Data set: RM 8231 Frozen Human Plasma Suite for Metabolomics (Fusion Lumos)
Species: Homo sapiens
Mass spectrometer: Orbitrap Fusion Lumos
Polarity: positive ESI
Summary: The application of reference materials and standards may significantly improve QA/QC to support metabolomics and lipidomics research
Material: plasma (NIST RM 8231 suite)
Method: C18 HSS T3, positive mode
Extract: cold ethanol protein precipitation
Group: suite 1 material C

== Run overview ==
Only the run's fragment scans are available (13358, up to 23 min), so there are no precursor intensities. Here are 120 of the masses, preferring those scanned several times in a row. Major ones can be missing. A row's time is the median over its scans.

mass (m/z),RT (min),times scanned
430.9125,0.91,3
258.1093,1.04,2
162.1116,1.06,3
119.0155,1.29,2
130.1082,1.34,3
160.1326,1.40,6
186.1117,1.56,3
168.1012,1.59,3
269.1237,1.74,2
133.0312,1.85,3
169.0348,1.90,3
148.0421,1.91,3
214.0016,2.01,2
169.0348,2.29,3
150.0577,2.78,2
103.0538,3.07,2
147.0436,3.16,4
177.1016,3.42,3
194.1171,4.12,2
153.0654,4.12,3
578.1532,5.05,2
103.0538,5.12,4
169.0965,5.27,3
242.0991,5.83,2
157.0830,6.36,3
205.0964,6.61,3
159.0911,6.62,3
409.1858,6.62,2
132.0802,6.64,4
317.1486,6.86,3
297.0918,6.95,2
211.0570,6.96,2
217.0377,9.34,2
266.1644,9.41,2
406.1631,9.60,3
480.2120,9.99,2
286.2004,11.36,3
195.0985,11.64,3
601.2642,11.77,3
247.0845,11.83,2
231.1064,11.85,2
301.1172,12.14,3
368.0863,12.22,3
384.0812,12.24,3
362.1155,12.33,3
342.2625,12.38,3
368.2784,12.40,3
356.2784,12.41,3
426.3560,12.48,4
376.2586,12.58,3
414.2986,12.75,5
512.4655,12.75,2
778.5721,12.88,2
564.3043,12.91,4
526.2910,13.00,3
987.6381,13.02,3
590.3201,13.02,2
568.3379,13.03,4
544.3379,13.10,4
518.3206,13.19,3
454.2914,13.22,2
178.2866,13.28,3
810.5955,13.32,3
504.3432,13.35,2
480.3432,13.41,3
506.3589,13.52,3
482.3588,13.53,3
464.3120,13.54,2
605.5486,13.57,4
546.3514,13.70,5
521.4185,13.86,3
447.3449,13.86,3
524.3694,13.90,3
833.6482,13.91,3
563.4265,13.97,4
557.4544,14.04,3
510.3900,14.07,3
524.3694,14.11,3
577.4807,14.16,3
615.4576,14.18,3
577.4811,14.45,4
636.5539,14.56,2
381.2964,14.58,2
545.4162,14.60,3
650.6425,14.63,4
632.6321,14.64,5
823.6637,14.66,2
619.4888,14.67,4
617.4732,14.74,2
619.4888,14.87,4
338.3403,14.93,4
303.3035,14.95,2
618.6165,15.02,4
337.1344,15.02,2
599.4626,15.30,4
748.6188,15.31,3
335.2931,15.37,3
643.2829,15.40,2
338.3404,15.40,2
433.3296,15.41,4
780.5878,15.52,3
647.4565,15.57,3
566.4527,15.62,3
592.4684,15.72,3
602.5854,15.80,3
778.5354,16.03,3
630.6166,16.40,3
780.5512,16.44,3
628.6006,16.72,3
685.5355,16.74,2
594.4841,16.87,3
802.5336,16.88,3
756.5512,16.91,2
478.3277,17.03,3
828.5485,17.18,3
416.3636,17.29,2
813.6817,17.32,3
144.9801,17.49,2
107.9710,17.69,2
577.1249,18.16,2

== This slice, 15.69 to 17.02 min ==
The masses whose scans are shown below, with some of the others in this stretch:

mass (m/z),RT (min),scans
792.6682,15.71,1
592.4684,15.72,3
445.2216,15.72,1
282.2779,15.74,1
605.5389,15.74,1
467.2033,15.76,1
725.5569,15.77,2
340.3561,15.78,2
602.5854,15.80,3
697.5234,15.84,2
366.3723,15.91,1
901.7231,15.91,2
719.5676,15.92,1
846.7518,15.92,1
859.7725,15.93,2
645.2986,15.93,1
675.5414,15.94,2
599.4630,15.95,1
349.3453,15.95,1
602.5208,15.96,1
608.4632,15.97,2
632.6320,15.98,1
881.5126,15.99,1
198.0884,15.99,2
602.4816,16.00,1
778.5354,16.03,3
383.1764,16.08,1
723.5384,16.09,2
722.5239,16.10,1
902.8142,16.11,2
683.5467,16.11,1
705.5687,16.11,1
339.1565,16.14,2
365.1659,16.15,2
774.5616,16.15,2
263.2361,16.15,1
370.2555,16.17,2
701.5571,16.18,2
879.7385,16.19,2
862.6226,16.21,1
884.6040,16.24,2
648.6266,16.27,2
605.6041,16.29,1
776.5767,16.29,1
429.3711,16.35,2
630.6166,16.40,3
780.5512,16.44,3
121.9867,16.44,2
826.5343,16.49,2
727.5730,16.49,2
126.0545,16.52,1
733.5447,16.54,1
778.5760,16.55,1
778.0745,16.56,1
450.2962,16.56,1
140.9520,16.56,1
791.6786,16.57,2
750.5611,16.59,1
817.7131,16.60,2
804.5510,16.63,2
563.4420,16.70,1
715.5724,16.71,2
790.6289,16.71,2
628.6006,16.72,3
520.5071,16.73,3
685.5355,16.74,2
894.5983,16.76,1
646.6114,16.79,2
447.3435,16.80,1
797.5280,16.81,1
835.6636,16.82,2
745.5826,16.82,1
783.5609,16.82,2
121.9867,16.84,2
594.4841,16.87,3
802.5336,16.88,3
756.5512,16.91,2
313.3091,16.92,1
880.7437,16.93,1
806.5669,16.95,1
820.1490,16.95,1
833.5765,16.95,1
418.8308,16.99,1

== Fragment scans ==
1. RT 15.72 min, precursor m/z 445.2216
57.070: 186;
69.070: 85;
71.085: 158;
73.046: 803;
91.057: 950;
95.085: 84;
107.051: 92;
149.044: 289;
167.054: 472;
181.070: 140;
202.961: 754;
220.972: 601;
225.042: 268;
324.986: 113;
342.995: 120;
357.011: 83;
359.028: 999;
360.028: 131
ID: Likely siloxane background ion. Estimated probability 0.95.

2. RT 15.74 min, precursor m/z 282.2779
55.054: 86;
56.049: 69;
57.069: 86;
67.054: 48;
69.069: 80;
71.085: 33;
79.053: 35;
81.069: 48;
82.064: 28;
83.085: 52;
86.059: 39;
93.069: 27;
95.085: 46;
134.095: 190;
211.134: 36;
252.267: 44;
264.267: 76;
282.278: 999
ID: Composition C18H36NO+; not identified further. Estimated probability 1.00.
Peak assignments:
- 55.054 C4H7+
- 56.049 C3H6N+
- 57.069 C4H9+
- 67.054 C5H7+
- 69.069 C5H9+
- 71.085 C5H11+
- 79.053 C6H7+
- 81.069 C6H9+
- 82.064 C5H8N+
- 83.085 C6H11+
- 86.059 C4H8NO+
- 93.069 C7H9+
- 95.085 C7H11+
- 252.267 C17H34N+ (loss of CH2O)
- 264.267 C18H34N+ (loss of H2O)
- 282.278 C18H36NO+ (precursor)

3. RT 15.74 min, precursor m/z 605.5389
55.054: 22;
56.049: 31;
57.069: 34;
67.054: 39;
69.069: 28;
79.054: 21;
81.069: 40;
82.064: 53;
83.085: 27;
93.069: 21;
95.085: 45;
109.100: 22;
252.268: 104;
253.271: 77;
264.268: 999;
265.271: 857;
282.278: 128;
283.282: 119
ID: Ion formula probably C39H71O4+. The selected precursor is its M+2 isotope peak.

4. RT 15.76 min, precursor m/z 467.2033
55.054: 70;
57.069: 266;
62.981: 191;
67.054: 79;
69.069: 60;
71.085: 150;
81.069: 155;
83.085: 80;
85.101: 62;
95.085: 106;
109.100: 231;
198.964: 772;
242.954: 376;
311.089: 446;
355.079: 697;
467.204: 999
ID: Fragments with one fitting formula: 109.100 C8H13+, 95.085 C7H11+, 85.101 C6H13+, 83.085 C6H11+, 81.069 C6H9+, 71.085 C5H11+, 69.069 C5H9+, 67.054 C5H7+, 57.069 C4H9+, 55.054 C4H7+. Formula candidates: C19H35N2O9S+ 0.15. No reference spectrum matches.

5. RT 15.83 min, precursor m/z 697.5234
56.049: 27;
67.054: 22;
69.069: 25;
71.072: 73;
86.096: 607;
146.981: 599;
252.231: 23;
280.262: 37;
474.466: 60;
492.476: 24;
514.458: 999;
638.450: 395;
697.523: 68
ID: Probably SM 32:1;O2, C37H75N2O6P, as [M+Na]+. Estimated probability 0.74.
Peak assignments:
- 86.096 C5H12N+
- 146.981 C2H5NaO4P+
- 514.458 C34H60NO2+
- 638.450 C34H66NNaO6P+ (loss of C3H9N)
- 697.523 C37H75N2NaO6P+ (precursor)

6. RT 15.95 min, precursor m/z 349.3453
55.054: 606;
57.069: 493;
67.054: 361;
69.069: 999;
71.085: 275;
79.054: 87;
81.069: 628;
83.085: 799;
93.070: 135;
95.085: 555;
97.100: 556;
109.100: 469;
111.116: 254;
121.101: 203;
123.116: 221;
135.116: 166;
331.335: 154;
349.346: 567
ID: Composition C24H45O+; not identified further. Estimated probability 1.00. Class: Fatty Acyls.
Peak assignments:
- 55.054 C4H7+
- 57.069 C4H9+
- 67.054 C5H7+
- 69.069 C5H9+
- 71.085 C5H11+
- 79.054 C6H7+
- 81.069 C6H9+
- 83.085 C6H11+
- 93.070 C7H9+
- 95.085 C7H11+
- 97.100 C7H13+
- 109.100 C8H13+
- 111.116 C8H15+
- 121.101 C9H13+
- 123.116 C9H15+
- 135.116 C10H15+
- 349.346 C24H45O+ (precursor)

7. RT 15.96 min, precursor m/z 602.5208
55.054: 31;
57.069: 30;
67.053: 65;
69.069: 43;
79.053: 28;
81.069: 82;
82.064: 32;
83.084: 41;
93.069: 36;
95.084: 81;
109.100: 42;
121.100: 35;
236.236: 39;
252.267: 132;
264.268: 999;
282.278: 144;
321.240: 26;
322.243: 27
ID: Fragments with one fitting formula: 95.084 C7H11+, 81.069 C6H9+, 67.053 C5H7+. Formula: undetermined. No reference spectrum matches.

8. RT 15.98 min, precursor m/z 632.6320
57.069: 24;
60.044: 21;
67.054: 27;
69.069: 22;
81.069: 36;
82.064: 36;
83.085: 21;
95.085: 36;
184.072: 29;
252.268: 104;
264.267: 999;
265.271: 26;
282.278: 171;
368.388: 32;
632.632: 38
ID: [M+H-H2O]+ of Cer 18:1;O2/24:0, C42H83NO3 (rule-based lipid annotation). Double-bond positions are not determined.
Peak assignments:
- 252.268 C17H34N+
- 264.267 C18H34N+
- 282.278 C18H36NO+
- 632.632 C42H82NO2+ (precursor)

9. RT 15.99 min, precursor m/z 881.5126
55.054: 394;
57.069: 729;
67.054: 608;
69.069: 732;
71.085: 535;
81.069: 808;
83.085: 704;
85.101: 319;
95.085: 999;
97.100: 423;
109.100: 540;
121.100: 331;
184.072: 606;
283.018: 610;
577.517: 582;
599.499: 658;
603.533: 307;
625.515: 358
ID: Fragments with one fitting formula: 121.100 C9H13+, 109.100 C8H13+, 97.100 C7H13+, 95.085 C7H11+, 85.101 C6H13+, 83.085 C6H11+, 81.069 C6H9+, 71.085 C5H11+, 69.069 C5H9+, 67.054 C5H7+, 57.069 C4H9+, 55.054 C4H7+. Formula: undetermined. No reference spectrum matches.

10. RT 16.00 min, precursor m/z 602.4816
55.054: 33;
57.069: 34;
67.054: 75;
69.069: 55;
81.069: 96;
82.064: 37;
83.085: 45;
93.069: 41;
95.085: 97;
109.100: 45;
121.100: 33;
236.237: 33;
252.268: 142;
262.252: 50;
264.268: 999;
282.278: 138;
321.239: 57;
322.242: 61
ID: Fragments with one fitting formula: 95.085 C7H11+, 81.069 C6H9+, 69.069 C5H9+, 67.054 C5H7+. Formula: undetermined. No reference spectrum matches.

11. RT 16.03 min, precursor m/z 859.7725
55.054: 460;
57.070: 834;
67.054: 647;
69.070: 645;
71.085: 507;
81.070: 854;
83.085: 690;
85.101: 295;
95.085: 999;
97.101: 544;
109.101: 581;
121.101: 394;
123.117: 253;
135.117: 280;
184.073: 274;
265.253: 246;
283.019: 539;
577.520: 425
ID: Ion C55H103O6+, likely [M+H]+ of C55H102O6; structure open. Estimated probability 0.94. Class: Glycerolipids.
Peak assignments:
- 55.054 C4H7+
- 57.070 C4H9+
- 67.054 C5H7+
- 69.070 C5H9+
- 71.085 C5H11+
- 81.070 C6H9+
- 83.085 C6H11+
- 85.101 C6H13+
- 95.085 C7H11+
- 97.101 C7H13+
- 109.101 C8H13+
- 121.101 C9H13+
- 123.117 C9H15+
- 135.117 C10H15+

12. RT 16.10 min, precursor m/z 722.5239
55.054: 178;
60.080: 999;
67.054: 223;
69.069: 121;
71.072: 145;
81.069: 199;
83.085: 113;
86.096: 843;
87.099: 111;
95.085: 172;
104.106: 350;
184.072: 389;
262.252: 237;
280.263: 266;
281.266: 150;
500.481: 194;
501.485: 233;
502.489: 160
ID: Fragments with one fitting formula: 104.106 C5H14NO+, 95.085 C7H11+, 86.096 C5H12N+, 83.085 C6H11+, 81.069 C6H9+, 69.069 C5H9+, 67.054 C5H7+, 60.080 C3H10N+, 55.054 C4H7+. Formula: undetermined. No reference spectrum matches.

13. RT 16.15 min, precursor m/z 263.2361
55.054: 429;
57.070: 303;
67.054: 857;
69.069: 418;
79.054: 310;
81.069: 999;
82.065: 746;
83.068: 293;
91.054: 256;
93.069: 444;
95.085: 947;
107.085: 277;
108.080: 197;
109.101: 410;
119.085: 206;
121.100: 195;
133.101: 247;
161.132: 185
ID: Composition C18H31O+; not identified further. Estimated probability 1.00. Class: Fatty Acyls.
Peak assignments:
- 55.054 C4H7+
- 57.070 C4H9+
- 67.054 C5H7+
- 69.069 C5H9+
- 79.054 C6H7+
- 81.069 C6H9+
- 91.054 C7H7+
- 93.069 C7H9+
- 95.085 C7H11+
- 107.085 C8H11+
- 109.101 C8H13+
- 119.085 C9H11+
- 121.100 C9H13+
- 133.101 C10H13+
- 161.132 C12H17+

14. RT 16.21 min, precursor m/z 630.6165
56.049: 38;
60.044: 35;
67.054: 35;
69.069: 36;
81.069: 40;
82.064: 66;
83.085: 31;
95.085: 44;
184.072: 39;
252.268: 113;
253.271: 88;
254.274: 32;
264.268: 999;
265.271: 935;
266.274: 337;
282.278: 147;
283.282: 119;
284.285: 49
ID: ceramide; Cer 18:1;O2/24:1; C42H81NO3; [M+H-H2O]+. Double-bond positions are not determined.
Peak assignments:
- 81.069 C6H9+
- 82.064 C5H8N+
- 95.085 C7H11+
- 252.268 C17H34N+
- 264.268 C18H34N+
- 282.278 C18H36NO+

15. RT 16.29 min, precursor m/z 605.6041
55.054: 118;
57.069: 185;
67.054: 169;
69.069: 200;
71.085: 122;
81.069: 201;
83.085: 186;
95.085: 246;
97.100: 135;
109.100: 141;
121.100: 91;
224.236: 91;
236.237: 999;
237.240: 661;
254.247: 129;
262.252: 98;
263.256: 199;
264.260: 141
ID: Tentatively the lipid Cer 40:1;O2 (C40H79NO3, [M+H-H2O]+). The selected precursor is its M+1 isotope peak. Estimated probability 0.65.

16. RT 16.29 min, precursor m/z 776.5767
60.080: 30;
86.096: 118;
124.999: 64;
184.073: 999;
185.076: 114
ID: Ion C42H83NO9P+, likely [M+H]+ of C42H82NO9P; structure open. Estimated probability 0.85. Class: Glycerophospholipids.
Peak assignments:
- 86.096 C5H12N+
- 124.999 C2H6O4P+
- 184.073 C5H15NO4P+

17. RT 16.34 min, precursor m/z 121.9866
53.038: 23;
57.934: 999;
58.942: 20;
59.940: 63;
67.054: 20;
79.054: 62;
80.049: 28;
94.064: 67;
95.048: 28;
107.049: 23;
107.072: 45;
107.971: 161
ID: Formula: undetermined. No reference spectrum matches.

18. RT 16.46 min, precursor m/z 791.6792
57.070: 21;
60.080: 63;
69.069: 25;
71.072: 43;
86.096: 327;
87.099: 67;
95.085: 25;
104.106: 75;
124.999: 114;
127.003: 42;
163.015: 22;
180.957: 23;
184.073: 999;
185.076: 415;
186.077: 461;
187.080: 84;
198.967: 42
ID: Fragments with one fitting formula: 104.106 C5H14NO+, 86.096 C5H12N+, 60.080 C3H10N+. Formula: undetermined. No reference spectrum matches.

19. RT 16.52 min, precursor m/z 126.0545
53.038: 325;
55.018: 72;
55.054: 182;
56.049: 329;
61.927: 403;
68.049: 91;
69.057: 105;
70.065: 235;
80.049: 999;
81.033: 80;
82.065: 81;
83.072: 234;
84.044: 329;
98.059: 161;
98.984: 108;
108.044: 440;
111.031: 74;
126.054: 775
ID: Ion C6H8NO2+, likely [M+H]+ of C6H7NO2; structure open. Estimated probability 0.76.
Candidates for C6H7NO2 [M+H]+, with the chance of each:
- 4-Aminocatechol, Nc1ccc(O)c(O)c1 0.08
- 4-iminocyclohexa-1,5-diene-1,3-diol, N=C1C=CC(O)=CC1O 0.04
- 3-aminobenzene-1,2-diol, Nc1cccc(O)c1O 0.03
- something else 0.85
Peak assignments:
- 53.038 C4H5+ (loss of C2H3NO2)
- 55.018 C3H3O+ (loss of C3H5NO)
- 55.054 C4H7+ (loss of C2HNO2)
- 56.049 C3H6N+ (loss of C3H2O2)
- 68.049 C4H6N+ (loss of C2H2O2)
- 70.065 C4H8N+ (loss of C2O2)
- 80.049 C5H6N+ (loss of CH2O2)
- 81.033 C5H5O+ (loss of CH3NO)
- 82.065 C5H8N+ (loss of CO2)
- 84.044 C4H6NO+ (loss of C2H2O)
- 98.059 C5H8NO+ (loss of CO)
- 108.044 C6H6NO+ (loss of H2O)
- 126.054 C6H8NO2+ (precursor)

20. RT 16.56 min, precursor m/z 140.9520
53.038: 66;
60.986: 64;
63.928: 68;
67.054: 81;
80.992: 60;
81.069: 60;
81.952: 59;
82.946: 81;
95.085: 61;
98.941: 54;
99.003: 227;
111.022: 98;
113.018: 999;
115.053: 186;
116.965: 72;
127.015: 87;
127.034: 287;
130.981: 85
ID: Formula: undetermined. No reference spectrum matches.

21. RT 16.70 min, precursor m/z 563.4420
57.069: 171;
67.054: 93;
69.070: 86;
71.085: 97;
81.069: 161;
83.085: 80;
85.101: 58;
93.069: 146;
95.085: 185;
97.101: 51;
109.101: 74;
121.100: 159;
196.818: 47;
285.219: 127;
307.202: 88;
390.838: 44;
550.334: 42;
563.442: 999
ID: Fragments with one fitting formula: 121.100 C9H13+, 109.101 C8H13+, 97.101 C7H13+, 95.085 C7H11+, 93.069 C7H9+, 85.101 C6H13+, 83.085 C6H11+, 81.069 C6H9+, 71.085 C5H11+, 69.070 C5H9+, 67.054 C5H7+, 57.069 C4H9+. Formula candidates: C36H60NaO3+ 0.21. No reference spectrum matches.

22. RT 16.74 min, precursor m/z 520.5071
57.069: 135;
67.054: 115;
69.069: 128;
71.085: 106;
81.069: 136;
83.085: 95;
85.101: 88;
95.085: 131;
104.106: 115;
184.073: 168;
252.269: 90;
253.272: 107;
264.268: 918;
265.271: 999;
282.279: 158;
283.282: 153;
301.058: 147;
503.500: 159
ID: The fragments point to ceramide: Cer 18:1;O2/16:0, C34H67NO3, [M+H-H2O]+. Double-bond positions are not determined.
Peak assignments:
- 57.069 C4H9+
- 67.054 C5H7+
- 69.069 C5H9+
- 71.085 C5H11+
- 81.069 C6H9+
- 83.085 C6H11+
- 85.101 C6H13+
- 95.085 C7H11+
- 264.268 C18H34N+

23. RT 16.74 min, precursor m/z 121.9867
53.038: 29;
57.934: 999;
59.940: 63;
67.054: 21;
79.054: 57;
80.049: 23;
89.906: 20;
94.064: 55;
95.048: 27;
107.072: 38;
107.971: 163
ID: Formula: undetermined. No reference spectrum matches.

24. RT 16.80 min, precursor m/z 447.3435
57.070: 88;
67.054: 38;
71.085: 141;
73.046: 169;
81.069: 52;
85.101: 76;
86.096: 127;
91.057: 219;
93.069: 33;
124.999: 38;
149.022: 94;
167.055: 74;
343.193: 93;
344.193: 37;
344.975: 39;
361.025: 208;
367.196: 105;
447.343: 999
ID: Fragments with one fitting formula: 86.096 C5H12N+, 85.101 C6H13+, 81.069 C6H9+, 71.085 C5H11+, 67.054 C5H7+, 57.070 C4H9+. Formula: undetermined. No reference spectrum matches.

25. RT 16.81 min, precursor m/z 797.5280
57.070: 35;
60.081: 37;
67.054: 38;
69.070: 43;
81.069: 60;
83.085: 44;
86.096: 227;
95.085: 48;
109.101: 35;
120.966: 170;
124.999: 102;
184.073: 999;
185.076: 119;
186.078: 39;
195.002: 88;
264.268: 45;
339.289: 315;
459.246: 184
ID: Fragments with one fitting formula: 86.096 C5H12N+, 81.069 C6H9+. Formula: undetermined. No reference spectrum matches.

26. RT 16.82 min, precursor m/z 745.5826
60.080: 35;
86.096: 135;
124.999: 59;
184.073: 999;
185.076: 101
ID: Ion formula probably C41H82N2O7P+. Another ion of the same compound would help confirm this. Estimated probability 0.87.
Peak assignments:
- 86.096 C5H12N+
- 124.999 C2H6O4P+
- 184.073 C5H15NO4P+

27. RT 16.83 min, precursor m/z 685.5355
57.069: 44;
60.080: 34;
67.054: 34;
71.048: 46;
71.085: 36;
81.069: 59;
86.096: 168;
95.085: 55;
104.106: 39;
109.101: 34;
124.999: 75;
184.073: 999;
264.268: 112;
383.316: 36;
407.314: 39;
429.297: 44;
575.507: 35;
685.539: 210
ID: Fragments with one fitting formula: 95.085 C7H11+, 86.096 C5H12N+, 81.069 C6H9+. Formula: undetermined. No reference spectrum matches.

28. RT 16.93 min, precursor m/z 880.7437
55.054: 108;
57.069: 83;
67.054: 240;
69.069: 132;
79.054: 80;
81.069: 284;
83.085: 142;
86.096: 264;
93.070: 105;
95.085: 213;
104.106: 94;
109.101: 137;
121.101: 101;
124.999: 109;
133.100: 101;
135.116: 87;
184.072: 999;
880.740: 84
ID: Fragments with one fitting formula: 135.116 C10H15+, 133.100 C10H13+, 121.101 C9H13+, 109.101 C8H13+, 104.106 C5H14NO+, 95.085 C7H11+, 93.070 C7H9+, 86.096 C5H12N+, 83.085 C6H11+, 81.069 C6H9+, 79.054 C6H7+, 69.069 C5H9+, 67.054 C5H7+, 57.069 C4H9+, 55.054 C4H7+. Formula: undetermined. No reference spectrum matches.

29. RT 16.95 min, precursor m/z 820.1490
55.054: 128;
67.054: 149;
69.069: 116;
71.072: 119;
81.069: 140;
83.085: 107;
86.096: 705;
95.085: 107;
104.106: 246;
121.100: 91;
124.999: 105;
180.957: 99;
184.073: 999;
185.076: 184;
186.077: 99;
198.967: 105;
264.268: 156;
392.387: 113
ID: Fragments with one fitting formula: 121.100 C9H13+, 104.106 C5H14NO+, 95.085 C7H11+, 86.096 C5H12N+, 83.085 C6H11+, 81.069 C6H9+, 69.069 C5H9+, 67.054 C5H7+, 55.054 C4H7+. Formula: undetermined. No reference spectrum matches.

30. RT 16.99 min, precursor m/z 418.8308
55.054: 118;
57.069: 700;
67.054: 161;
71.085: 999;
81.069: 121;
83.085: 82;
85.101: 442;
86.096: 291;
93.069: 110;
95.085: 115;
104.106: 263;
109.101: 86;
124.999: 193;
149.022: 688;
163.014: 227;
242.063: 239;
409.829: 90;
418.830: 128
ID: Fragments with one fitting formula: 109.101 C8H13+, 104.106 C5H14NO+, 95.085 C7H11+, 93.069 C7H9+, 86.096 C5H12N+, 85.101 C6H13+, 83.085 C6H11+, 81.069 C6H9+, 71.085 C5H11+, 67.054 C5H7+, 57.069 C4H9+, 55.054 C4H7+. Formula: undetermined. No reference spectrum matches.

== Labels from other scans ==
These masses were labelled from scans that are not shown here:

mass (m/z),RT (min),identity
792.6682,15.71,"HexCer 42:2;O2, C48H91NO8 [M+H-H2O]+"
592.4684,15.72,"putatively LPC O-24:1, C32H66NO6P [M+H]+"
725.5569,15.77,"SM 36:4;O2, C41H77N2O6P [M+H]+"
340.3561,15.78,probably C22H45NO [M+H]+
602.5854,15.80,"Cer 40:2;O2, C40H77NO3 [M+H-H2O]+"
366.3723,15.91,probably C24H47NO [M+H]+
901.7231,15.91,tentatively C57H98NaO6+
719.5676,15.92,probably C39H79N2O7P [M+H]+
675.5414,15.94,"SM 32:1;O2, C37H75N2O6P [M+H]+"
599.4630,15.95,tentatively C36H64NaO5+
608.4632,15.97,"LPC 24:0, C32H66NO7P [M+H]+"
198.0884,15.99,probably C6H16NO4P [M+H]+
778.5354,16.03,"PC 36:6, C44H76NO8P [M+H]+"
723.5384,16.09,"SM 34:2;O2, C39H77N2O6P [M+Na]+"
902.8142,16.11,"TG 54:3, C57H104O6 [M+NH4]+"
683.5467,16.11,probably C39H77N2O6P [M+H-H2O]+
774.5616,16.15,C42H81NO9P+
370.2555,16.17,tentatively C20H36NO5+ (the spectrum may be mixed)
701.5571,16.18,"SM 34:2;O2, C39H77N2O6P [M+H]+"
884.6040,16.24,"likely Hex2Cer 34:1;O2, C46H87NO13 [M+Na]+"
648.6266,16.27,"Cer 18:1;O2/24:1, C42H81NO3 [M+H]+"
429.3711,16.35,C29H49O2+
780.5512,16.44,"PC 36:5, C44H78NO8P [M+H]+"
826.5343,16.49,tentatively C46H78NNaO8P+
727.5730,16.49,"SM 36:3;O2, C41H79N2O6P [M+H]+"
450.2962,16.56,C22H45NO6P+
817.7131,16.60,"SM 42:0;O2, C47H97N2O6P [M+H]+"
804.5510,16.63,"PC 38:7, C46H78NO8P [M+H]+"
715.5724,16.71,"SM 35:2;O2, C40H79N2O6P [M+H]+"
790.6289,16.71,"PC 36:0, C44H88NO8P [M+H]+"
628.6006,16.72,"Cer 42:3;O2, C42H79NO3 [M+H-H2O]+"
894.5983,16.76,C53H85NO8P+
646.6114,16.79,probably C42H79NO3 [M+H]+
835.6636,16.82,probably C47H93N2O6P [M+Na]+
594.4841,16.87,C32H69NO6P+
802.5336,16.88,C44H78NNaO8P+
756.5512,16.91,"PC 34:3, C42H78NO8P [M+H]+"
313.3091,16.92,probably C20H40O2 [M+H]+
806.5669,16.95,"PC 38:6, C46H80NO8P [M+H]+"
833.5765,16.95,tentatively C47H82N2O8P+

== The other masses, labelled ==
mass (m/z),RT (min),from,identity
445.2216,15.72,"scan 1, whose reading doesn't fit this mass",no label
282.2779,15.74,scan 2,C18H36NO+
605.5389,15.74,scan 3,perhaps an isotope peak of C39H71O4+
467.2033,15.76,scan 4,no label
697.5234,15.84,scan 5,"likely SM 32:1;O2, C37H75N2O6P [M+Na]+"
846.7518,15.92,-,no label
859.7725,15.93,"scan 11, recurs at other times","probably C55H102O6 [M+H]+ (perhaps background, or a peak's tail)"
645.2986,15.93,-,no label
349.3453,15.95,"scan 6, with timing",probably [M+H-NH3]+ of the molecule that gives 366.3723 (C24H47NO)
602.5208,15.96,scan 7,no label
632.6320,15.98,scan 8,"Cer 18:1;O2/24:0, C42H83NO3 [M+H-H2O]+"
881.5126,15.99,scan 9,no label
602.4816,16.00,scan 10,no label
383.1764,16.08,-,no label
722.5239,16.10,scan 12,no label
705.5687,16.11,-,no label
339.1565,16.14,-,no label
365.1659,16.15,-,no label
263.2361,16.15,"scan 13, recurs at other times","C18H31O+ (perhaps background, or a peak's tail)"
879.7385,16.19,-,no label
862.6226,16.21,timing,probably [M+H]+ of the molecule that gives 884.6040 (likely Hex2Cer 34:1;O2)
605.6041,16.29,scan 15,perhaps an isotope peak of C40H78NO2+
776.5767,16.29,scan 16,probably C42H82NO9P [M+H]+
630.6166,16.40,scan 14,"Cer 18:1;O2/24:1, C42H81NO3 [M+H-H2O]+"
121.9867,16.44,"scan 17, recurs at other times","no label (perhaps background, or a peak's tail)"
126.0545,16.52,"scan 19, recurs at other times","probably C6H7NO2 [M+H]+ (perhaps background, or a peak's tail)"
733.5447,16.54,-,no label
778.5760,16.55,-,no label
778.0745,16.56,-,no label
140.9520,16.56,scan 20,no label
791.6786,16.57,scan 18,no label
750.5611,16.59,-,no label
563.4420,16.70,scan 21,no label
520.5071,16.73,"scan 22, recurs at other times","Cer 18:1;O2/16:0, C34H67NO3 [M+H-H2O]+ (perhaps background, or a peak's tail)"
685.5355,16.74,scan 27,no label
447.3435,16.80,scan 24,no label
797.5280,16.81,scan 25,no label
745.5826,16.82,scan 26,tentatively C41H82N2O7P+
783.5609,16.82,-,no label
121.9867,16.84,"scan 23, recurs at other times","no label (perhaps background, or a peak's tail)"
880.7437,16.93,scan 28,no label
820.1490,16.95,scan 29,no label
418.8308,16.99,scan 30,no label

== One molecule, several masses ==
- At 15.91 min, 2 masses probably come from one molecule, C24H47NO: 366.3723 [M+H]+ and 349.3453 [M+H-NH3]+.
- At 16.24 min, 2 masses probably come from one molecule, likely Hex2Cer 34:1;O2 (C46H87NO13): 884.6040 [M+Na]+ and 862.6226 [M+H]+.